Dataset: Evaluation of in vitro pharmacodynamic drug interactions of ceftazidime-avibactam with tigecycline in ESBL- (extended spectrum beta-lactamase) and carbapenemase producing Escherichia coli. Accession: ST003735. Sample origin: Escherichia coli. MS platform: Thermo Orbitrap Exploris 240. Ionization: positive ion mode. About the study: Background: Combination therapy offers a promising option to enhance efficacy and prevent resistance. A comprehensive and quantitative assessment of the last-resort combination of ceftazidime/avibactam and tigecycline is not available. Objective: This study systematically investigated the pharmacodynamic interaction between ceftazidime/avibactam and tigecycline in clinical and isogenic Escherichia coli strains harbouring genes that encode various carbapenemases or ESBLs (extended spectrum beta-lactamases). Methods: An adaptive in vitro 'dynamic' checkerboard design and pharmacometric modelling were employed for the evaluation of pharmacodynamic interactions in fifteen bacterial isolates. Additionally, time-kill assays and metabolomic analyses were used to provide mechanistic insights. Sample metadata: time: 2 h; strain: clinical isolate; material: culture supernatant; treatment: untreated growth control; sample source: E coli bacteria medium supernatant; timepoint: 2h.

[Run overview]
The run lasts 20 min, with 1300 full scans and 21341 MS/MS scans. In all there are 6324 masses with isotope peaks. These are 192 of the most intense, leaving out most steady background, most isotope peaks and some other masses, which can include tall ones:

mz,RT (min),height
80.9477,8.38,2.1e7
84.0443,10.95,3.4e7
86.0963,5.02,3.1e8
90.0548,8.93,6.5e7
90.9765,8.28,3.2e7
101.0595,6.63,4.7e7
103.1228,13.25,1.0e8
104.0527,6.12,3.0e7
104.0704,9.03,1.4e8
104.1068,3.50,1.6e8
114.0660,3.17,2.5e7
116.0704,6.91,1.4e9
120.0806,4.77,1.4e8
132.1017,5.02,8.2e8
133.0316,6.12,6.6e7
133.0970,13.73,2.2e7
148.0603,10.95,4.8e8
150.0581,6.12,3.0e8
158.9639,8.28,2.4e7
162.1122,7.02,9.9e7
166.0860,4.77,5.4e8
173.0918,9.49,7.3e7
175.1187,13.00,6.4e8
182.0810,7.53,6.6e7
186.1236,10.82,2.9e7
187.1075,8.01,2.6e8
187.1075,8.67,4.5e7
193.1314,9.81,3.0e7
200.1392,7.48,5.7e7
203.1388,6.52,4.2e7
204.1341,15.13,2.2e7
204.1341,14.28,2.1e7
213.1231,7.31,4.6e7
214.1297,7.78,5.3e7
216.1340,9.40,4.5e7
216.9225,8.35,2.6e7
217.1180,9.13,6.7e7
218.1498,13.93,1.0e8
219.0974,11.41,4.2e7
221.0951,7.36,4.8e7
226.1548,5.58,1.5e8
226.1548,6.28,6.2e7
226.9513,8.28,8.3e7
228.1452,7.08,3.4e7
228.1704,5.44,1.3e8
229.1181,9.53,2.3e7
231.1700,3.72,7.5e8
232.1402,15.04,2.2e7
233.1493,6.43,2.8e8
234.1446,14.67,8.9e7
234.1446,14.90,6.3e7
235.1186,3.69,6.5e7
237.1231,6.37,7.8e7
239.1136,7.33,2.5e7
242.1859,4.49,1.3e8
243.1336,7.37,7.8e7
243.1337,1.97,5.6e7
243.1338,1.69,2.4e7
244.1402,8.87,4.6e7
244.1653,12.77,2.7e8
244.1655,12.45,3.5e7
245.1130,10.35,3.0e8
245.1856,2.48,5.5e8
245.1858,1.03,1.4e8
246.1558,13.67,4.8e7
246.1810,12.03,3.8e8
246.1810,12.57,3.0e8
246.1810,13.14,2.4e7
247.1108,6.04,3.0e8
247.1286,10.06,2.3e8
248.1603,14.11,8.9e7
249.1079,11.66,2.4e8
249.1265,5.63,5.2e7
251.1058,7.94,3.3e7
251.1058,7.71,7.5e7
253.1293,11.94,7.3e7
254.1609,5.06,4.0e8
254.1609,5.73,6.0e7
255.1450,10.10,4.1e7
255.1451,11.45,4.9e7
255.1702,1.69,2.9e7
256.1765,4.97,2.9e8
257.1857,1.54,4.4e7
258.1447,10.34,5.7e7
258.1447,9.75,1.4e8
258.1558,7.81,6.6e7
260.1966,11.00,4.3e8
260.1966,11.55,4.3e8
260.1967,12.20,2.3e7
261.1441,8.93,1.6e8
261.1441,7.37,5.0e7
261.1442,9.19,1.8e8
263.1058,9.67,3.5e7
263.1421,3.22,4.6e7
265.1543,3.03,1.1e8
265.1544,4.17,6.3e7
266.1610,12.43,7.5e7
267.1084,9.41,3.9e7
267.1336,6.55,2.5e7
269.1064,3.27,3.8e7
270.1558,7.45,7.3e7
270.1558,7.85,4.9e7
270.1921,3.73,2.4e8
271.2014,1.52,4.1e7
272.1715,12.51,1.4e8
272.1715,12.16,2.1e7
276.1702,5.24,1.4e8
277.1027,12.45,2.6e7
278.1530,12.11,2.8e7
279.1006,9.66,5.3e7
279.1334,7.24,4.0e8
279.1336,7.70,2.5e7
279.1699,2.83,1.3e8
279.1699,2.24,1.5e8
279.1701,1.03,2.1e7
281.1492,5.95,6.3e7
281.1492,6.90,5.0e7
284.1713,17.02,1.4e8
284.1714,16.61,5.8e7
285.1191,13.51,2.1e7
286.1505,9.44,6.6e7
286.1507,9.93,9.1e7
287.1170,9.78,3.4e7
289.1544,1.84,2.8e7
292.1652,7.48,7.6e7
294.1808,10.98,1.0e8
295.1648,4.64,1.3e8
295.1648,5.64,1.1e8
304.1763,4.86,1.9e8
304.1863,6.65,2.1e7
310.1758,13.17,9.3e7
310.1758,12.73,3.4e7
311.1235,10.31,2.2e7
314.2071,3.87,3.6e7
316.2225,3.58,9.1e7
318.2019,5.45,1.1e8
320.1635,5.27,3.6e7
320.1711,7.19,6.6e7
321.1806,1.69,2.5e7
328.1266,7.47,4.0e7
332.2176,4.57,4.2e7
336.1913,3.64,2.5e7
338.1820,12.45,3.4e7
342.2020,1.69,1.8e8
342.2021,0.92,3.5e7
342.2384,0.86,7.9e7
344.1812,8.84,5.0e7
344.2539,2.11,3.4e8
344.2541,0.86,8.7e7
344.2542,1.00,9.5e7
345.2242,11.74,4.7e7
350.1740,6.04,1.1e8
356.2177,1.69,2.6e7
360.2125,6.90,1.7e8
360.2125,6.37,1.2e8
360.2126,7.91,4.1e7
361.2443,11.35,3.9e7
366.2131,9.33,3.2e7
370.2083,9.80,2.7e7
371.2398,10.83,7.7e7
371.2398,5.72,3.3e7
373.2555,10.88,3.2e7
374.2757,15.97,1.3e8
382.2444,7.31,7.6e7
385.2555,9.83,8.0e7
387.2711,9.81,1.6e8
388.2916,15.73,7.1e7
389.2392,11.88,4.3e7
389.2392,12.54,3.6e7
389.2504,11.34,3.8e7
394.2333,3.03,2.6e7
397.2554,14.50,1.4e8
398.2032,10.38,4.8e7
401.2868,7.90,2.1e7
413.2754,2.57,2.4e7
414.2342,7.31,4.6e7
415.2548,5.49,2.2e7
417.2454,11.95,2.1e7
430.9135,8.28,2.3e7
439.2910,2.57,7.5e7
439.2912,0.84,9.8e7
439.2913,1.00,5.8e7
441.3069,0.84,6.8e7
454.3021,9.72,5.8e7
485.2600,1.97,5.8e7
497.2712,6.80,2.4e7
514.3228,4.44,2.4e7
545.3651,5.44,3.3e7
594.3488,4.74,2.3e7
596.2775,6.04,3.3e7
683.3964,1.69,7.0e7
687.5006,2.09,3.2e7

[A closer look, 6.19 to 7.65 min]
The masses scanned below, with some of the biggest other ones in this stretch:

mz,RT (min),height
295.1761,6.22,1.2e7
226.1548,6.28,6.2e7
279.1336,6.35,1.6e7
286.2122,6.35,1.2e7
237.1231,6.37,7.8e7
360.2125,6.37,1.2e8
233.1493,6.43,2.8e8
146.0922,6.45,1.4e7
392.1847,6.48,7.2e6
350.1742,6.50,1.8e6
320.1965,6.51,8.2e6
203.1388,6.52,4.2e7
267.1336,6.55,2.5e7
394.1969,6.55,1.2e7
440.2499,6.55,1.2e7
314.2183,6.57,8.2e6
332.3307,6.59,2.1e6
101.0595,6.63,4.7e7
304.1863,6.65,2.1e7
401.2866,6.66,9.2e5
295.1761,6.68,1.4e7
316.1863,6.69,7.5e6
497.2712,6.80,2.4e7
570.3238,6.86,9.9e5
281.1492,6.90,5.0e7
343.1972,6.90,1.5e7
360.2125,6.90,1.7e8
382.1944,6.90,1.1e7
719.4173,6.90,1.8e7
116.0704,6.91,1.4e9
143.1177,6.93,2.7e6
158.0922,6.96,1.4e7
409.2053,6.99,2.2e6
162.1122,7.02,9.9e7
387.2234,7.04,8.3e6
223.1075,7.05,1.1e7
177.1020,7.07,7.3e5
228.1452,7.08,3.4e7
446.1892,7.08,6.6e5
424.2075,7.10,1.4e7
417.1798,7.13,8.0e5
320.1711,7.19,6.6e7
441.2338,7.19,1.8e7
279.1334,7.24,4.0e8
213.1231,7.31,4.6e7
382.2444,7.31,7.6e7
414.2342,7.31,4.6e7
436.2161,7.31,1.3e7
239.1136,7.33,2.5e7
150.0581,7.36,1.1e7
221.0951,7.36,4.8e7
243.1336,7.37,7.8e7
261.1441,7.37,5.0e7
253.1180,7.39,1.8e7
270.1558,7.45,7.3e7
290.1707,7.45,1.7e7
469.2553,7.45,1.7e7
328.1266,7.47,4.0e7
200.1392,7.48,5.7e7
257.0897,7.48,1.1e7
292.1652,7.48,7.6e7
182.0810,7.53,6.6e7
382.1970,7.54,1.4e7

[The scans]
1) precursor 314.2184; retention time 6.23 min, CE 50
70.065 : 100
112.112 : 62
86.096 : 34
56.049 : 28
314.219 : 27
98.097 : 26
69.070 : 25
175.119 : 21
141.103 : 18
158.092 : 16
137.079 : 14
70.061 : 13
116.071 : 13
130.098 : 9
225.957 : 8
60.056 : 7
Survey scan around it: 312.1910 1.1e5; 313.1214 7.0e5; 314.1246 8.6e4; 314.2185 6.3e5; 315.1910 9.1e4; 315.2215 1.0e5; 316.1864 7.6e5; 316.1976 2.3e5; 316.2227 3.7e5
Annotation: Ion C14H28N5O3+, likely [M+H]+ of C14H27N5O3; structure open. A better scan would help confirm this. Estimated probability 0.76.

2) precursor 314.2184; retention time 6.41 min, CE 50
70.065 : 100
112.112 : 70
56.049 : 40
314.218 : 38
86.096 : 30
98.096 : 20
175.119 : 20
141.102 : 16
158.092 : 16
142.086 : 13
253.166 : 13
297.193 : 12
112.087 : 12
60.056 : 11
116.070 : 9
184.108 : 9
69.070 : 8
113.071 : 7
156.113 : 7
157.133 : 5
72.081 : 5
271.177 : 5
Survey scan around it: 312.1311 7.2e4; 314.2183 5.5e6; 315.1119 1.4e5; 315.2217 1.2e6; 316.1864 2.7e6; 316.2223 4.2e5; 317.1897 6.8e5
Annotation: Fragment formulas: 175.119 C6H15N4O2+, 112.112 C7H14N+, 98.096 C6H12N+, 86.096 C5H12N+, 70.065 C4H8N+, 56.049 C3H6N+. Ion C14H28N5O3+, likely [M+H]+ of C14H27N5O3; structure open. Estimated probability 0.81.

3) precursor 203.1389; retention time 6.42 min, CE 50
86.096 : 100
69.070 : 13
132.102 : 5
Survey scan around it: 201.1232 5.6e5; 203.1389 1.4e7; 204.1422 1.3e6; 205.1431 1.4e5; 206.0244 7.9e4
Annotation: Ion C9H19N2O3+, likely [M+H]+ of C9H18N2O3; structure open. Estimated probability 0.99.
Possible structures for C9H18N2O3 [M+H]+ (probability): 0.24 Ala-Ile, CCC(C)C(NC(=O)C(C)N)C(=O)O; 0.04 Ala-Leu, CC(C)CC(NC(=O)C(C)N)C(=O)O; 0.72 not listed

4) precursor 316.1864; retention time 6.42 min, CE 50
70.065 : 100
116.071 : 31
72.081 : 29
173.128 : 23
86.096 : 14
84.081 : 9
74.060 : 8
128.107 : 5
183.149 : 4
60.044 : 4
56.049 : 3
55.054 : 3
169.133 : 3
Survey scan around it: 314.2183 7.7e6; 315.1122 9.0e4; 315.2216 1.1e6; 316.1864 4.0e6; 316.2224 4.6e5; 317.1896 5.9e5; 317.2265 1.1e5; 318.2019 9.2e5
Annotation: Ion C14H26N3O5+, likely [M+H]+ of C14H25N3O5; structure open. Estimated probability 1.00. Likely class: Carboxylic acids and derivatives.
Possible structures for C14H25N3O5 [M+H]+ (probability): 0.20 Thr-Val-Pro, CC(C)C(NC(=O)C(N)C(C)O)C(=O)N1CCCC1C(=O)O; 0.80 not listed

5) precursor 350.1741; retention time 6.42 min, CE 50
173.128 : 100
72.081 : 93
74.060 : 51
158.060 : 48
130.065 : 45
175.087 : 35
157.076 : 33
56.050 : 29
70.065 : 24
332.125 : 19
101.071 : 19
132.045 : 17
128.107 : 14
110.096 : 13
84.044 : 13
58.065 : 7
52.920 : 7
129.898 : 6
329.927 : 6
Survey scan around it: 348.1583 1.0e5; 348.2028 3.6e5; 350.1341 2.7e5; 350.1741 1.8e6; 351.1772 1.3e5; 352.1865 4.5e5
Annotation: Ion C14H28N3O5S+, likely [M+H]+ of C14H27N3O5S; structure open. Estimated probability 0.99. Likely class: Carboxylic acids and derivatives.
Possible structures for C14H27N3O5S [M+H]+ (probability): 0.49 Thr-Val-Met, CSCCC(NC(=O)C(NC(=O)C(N)C(C)O)C(C)C)C(=O)O; 0.03 Val-Thr-Met, CSCCC(NC(=O)C(NC(=O)C(N)C(C)C)C(C)O)C(=O)O; 0.48 not listed

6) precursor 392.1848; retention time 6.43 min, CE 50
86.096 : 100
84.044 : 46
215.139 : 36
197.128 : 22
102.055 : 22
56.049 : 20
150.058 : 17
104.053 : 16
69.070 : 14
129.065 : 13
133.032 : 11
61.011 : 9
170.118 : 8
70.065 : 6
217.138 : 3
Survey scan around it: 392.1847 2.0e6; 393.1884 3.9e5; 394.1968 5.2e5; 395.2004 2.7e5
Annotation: Ion C16H30N3O6S+, likely [M+H]+ of C16H29N3O6S; structure open. Estimated probability 1.00.
Possible structures for C16H29N3O6S [M+H]+ (probability): 0.46 Glu-Ile-Met, CCC(C)C(NC(=O)C(N)CCC(=O)O)C(=O)NC(CCSC)C(=O)O; 0.07 Glu-Leu-Met, CSCCC(NC(=O)C(CC(C)C)NC(=O)C(N)CCC(=O)O)C(=O)O; 0.47 not listed

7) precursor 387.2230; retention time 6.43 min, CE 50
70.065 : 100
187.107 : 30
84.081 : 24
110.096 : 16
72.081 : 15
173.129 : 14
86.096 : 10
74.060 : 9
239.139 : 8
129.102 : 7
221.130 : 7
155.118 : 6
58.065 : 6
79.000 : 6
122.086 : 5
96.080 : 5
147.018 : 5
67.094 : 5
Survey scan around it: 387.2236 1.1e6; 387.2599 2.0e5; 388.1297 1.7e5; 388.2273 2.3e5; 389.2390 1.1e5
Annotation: Ion C17H31N4O6+, likely [M+H]+ of C17H30N4O6; structure open. Estimated probability 0.98.
Possible structures for C17H30N4O6 [M+H]+ (probability): 0.17 CC(NC(=O)C1CCCN1C(=O)C(NC(=O)C(N)C(C)O)C(C)C)C(=O)O (in silico); 0.83 not listed

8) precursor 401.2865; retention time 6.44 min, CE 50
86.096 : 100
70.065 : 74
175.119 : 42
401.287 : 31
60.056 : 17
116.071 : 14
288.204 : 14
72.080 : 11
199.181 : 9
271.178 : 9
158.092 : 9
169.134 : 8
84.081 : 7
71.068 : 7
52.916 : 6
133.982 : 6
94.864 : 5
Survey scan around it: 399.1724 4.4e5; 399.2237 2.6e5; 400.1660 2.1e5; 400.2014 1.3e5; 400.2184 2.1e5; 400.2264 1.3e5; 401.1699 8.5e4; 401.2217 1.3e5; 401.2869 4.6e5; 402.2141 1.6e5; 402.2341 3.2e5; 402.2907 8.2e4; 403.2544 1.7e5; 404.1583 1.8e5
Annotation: isoleucylleucylarginine, CCC(C)C(N)C(=O)NC(CC(C)C)C(=O)NC(CCCN=C(N)N)C(=O)O or a close isomer (C18H36N6O4, [M+H]+). Estimated probability 0.91. Likely class: Polypeptides.

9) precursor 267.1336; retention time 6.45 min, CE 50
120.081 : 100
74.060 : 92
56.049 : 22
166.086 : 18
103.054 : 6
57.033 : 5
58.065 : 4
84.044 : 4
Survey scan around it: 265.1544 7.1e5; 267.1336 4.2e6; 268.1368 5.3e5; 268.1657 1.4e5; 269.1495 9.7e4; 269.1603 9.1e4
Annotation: [M+H]+ of C13H18N2O4. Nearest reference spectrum H-Thr-Phe-OH, CC(O)C(N)C(=O)NC(Cc1ccccc1)C(=O)O; the fit is partial, so an isomer is as likely.

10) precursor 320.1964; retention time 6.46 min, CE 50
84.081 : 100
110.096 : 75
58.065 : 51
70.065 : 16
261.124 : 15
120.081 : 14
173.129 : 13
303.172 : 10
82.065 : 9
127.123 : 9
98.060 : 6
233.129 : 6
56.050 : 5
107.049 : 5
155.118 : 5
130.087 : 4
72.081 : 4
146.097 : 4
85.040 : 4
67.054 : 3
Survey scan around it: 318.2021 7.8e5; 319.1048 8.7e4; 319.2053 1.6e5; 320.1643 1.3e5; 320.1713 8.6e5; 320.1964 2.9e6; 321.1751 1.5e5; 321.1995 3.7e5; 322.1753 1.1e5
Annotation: Peaks explained: 110.096 C7H12N+, 84.081 C5H10N+, 58.065 C3H8N+. Ion C17H26N3O3+, likely [M+H]+ of C17H25N3O3; structure open. Estimated probability 0.95.

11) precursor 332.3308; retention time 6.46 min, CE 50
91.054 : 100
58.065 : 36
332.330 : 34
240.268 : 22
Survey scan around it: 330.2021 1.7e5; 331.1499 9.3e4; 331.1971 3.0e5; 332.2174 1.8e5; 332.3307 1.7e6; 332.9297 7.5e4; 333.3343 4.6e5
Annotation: Ion formula C23H42N+; adduct and structure open. Estimated probability 1.00.

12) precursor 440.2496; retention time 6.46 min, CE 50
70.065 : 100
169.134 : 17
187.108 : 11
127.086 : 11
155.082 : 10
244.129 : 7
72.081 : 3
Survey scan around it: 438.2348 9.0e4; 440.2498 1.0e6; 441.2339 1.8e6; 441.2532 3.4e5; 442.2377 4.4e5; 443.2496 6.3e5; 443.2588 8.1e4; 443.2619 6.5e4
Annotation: Peaks explained: 187.108 C8H15N2O3+, 169.134 C9H17N2O+, 70.065 C4H8N+. Ion C20H34N5O6+, likely [M+H]+ of C20H33N5O6; structure open. Estimated probability 0.92. Likely class: Polypeptides.
Possible structures for C20H33N5O6 [M+H]+ (probability): 0.17 CC(NC(=O)C1CCCN1C(=O)CNC(=O)C(NC(=O)C1CCCN1)C(C)C)C(=O)O (in silico); 0.03 CC(NC(=O)C1CCCN1C(=O)CNC(=O)C1CCCN1C(=O)C(N)C(C)C)C(=O)O (in silico); 0.80 not listed

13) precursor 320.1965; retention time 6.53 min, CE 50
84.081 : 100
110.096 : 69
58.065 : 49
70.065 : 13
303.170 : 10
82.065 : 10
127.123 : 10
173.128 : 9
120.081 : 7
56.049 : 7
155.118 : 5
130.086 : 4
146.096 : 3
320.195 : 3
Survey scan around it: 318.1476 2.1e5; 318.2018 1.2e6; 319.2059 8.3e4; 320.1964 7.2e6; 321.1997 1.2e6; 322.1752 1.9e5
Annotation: Ion C17H26N3O3+, likely [M+H]+ of C17H25N3O3; structure open. Estimated probability 0.96.

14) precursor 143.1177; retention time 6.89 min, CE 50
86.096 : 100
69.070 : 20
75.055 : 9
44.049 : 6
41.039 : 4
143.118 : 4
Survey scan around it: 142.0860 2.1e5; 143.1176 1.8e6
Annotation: Assigned ions: 86.096 C5H12N+, 69.070 C5H9+. Ion C7H15N2O+, likely [M+H]+ of C7H14N2O; structure open. Estimated probability 0.87.

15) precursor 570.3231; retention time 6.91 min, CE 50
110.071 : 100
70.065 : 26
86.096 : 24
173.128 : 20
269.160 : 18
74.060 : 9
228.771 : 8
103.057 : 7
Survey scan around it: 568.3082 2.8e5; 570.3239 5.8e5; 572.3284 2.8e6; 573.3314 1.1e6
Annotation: Fragments: 110.071 C5H8N3+, 70.065 C4H8N+. Best ion formula, uncertain: C25H44N7O8+. Estimated probability 0.72.

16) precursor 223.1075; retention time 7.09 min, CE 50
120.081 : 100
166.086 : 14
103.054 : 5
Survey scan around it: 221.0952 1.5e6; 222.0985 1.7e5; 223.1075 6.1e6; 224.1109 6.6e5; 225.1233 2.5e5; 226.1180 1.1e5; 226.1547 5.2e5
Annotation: Fragments: 166.086 C9H12NO2+, 120.081 C8H10N+. Ion formula C11H15N2O3+; adduct and structure open. Estimated probability 1.00.

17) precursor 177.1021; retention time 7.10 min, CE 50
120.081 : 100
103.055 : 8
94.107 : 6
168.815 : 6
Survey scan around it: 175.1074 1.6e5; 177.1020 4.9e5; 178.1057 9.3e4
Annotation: Ion formula C10H13N2O+; adduct and structure open. May be an in-source fragment. Estimated probability 1.00.

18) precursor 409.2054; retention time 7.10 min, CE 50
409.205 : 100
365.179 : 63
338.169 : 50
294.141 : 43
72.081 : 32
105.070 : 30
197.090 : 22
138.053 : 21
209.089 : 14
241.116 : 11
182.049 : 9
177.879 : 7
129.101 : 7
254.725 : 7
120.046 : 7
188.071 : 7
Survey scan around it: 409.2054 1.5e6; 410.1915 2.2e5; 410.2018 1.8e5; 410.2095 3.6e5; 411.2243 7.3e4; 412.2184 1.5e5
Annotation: This mass peaks at the same time as that of scan 7, and together they fit one molecule, C17H30N4O6, as [M+H]+ there and [M+Na]+ here. So this ion is probably C17H30N4NaO6+.
Possible structures for C17H30N4O6 [M+Na]+ (probability): 0.13 CC(NC(=O)C1CCCN1C(=O)C(NC(=O)C(N)C(C)C)C(C)O)C(=O)O (in silico); 0.07 CC(C)C(NC(=O)C(N)C(C)O)C(=O)N1CCCC1C(=O)N(C)CC(=O)O; 0.80 not listed

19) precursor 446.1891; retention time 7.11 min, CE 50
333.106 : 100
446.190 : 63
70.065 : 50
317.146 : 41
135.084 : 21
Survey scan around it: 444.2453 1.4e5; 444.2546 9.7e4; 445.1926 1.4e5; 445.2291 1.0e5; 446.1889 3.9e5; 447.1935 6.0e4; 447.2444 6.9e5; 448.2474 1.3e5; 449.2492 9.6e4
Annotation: Ion formula C20H29N3NaO7+; adduct and structure open. Another ion of the same compound would help confirm this. Estimated probability 0.98.

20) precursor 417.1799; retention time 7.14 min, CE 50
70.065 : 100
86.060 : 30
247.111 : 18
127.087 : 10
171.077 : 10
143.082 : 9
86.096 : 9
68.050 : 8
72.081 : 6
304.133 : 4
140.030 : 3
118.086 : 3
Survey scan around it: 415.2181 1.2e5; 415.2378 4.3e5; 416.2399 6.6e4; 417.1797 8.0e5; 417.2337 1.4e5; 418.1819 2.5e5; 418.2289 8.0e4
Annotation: Ion C17H29N4O6S+, likely [M+H]+ of C17H28N4O6S; structure open. Estimated probability 0.95.
Possible structures for C17H28N4O6S [M+H]+ (probability): 0.11 CSCCC(NC(=O)C1CCCN1C(=O)CNC(=O)C1CC(O)CN1)C(=O)O (in silico); 0.04 CSCCC(NC(=O)C1CCCN1C(=O)C1CC(O)CN1C(=O)CN)C(=O)O (in silico); 0.85 not listed

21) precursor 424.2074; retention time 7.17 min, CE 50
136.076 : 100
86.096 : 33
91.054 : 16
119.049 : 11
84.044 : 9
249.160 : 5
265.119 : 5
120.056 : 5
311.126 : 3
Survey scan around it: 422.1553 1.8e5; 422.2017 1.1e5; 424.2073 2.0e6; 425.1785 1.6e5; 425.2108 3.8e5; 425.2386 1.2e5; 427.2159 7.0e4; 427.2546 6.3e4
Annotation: Assigned product ions: 249.160 C14H21N2O2+, 136.076 C8H10NO+, 119.049 C8H7O+, 91.054 C7H7+, 86.096 C5H12N+, 84.044 C4H6NO+. [M+H]+ of C20H29N3O7; a weak lead is Tyr-Ile-Glu, CCC(C)C(NC(=O)C(N)Cc1ccc(O)cc1)C(=O)NC(CCC(=O)O)C(=O)O or something close to it. Estimated probability 0.53.

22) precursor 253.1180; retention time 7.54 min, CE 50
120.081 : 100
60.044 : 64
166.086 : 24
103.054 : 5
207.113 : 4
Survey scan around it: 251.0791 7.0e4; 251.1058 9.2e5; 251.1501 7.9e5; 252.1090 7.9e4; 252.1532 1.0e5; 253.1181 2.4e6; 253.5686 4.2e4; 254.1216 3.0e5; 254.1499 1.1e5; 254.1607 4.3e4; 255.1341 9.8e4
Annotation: Peaks explained: 120.081 C8H10N+, 60.044 C2H6NO+. Formula C12H16N2O4, ion [M+H]+. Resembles Ser-phe (NC(CO)C(=O)NC(Cc1ccccc1)C(=O)O) but not peak for peak; possibly an isomer.

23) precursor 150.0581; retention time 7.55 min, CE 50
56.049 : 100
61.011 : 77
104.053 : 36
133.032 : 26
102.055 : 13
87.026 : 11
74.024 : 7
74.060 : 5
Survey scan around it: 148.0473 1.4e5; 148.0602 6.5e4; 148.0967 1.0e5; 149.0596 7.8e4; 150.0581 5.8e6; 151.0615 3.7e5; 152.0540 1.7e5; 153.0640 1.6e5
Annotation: [M+H]+, C5H11NO2S, CSCCC(N)C(=O)O, Methionine [level 2]

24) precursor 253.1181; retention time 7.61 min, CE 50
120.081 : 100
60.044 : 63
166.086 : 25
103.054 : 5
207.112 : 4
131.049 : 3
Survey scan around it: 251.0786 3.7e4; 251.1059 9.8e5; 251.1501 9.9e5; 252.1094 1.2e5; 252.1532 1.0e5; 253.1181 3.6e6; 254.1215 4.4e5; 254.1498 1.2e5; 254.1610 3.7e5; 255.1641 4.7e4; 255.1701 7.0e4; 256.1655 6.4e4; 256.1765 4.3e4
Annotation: Fragment formulas: 207.112 C11H15N2O2+, 166.086 C9H12NO2+, 120.081 C8H10N+, 60.044 C2H6NO+. [M+H]+ of C12H16N2O4. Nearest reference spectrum Ser-phe, OC(=O)C(Cc1ccccc1)NC(=O)C(N)CO; the fit is partial, so an isomer is as likely.

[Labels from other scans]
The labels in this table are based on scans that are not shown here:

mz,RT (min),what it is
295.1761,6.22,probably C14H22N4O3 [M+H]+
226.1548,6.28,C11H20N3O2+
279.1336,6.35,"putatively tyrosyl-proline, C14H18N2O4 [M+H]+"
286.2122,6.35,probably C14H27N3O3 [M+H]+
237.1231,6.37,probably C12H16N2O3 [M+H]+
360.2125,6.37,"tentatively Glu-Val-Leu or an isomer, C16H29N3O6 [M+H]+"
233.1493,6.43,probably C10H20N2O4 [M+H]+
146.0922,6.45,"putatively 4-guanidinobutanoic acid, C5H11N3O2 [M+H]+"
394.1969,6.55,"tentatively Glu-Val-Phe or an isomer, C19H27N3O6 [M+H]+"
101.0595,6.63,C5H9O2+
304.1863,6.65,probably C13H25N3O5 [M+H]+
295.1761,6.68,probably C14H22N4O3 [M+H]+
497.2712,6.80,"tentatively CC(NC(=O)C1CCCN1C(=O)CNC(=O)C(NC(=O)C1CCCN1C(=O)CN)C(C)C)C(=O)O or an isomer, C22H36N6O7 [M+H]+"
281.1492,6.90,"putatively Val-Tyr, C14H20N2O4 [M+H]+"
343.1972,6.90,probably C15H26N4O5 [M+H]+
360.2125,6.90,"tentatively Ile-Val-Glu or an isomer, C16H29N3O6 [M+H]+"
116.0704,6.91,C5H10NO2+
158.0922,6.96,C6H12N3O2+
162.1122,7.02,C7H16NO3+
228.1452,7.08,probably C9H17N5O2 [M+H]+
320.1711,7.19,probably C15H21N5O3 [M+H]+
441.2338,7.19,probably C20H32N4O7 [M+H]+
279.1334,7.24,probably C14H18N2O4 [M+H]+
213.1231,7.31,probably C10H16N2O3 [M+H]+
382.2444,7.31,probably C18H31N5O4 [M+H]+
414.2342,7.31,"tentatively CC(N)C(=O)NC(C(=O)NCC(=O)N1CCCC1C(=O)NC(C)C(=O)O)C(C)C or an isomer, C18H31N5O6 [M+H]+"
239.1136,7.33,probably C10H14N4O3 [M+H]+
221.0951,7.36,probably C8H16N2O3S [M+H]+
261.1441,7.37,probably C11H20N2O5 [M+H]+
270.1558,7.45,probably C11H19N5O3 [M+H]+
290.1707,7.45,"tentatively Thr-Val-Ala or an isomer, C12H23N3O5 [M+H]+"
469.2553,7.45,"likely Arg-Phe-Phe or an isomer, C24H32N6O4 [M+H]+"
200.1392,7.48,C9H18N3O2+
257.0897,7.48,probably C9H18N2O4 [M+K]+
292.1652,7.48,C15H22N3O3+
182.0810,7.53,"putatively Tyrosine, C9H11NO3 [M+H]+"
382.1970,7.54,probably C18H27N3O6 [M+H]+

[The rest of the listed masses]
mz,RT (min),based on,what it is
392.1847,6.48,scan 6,probably C16H29N3O6S [M+H]+
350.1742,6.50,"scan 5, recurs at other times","probably C14H27N3O5S [M+H]+ (perhaps background, or a peak's tail)"
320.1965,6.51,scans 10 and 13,probably C17H25N3O3 [M+H]+
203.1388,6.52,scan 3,probably C9H18N2O3 [M+H]+
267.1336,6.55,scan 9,"tentatively H-Thr-Phe-OH or an isomer, C13H18N2O4 [M+H]+"
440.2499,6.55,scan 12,probably C20H33N5O6 [M+H]+
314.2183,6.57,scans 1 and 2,probably C14H27N5O3 [M+H]+
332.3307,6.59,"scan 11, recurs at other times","C23H42N+ (perhaps background, or a peak's tail)"
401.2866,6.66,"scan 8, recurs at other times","isoleucylleucylarginine or an isomer, C18H36N6O4 [M+H]+ (perhaps background, or a peak's tail)"
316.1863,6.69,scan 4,probably C14H25N3O5 [M+H]+
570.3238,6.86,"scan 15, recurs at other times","tentatively C25H44N7O8+ (perhaps background, or a peak's tail)"
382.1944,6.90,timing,probably [M+Na]+ of the molecule that gives 360.2125 (tentatively Ile-Val-Glu or an isomer)
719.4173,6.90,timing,probably [2M+H]+ of the molecule that gives 360.2125 (tentatively Ile-Val-Glu or an isomer)
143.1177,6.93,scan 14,probably C7H14N2O [M+H]+
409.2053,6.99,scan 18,probably C17H30N4O6 [M+Na]+
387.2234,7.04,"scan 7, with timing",probably [M+H]+ of the molecule that gives 409.2053 (C17H30N4O6)
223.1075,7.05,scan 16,C11H15N2O3+
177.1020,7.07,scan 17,C10H13N2O+
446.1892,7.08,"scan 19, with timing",probably [M+Na]+ of the molecule that gives 424.2075 (tentatively Tyr-Ile-Glu or an isomer)
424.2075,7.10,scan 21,"tentatively Tyr-Ile-Glu or an isomer, C20H29N3O7 [M+H]+"
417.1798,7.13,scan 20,probably C17H28N4O6S [M+H]+
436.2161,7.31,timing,probably [M+Na]+ of the molecule that gives 414.2342 (C18H31N5O6)
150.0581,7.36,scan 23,"putatively Methionine, C5H11NO2S [M+H]+"
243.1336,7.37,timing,probably [M+H-H2O]+ of the molecule that gives 261.1441 (C11H20N2O5)
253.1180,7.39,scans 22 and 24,"tentatively Ser-phe or an isomer, C12H16N2O4 [M+H]+"
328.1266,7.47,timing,probably [M+K]+ of the molecule that gives 290.1707 (tentatively Thr-Val-Ala or an isomer)

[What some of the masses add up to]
- At 6.90 min, 3 masses probably come from one molecule, tentatively Ile-Val-Glu or an isomer (C16H29N3O6): 360.2125 [M+H]+, 382.1944 [M+Na]+ and 719.4173 [2M+H]+.
- At 6.99 min, 2 masses probably come from one molecule, C17H30N4O6: 409.2053 [M+Na]+ and 387.2234 [M+H]+.
- At 7.10 min, 2 masses probably come from one molecule, tentatively Tyr-Ile-Glu or an isomer (C20H29N3O7): 424.2075 [M+H]+ and 446.1892 [M+Na]+.
- At 7.31 min, 2 masses probably come from one molecule, tentatively CC(N)C(=O)NC(C(=O)NCC(=O)N1CCCC1C(=O)NC(C)C(=O)O)C(C)C or an isomer (C18H31N5O6): 414.2342 [M+H]+ and 436.2161 [M+Na]+.
- At 7.37 min, 2 masses probably come from one molecule, C11H20N2O5: 261.1441 [M+H]+ and 243.1336 [M+H-H2O]+.
- At 7.45 min, 2 masses probably come from one molecule, tentatively Thr-Val-Ala or an isomer (C12H23N3O5): 290.1707 [M+H]+ and 328.1266 [M+K]+.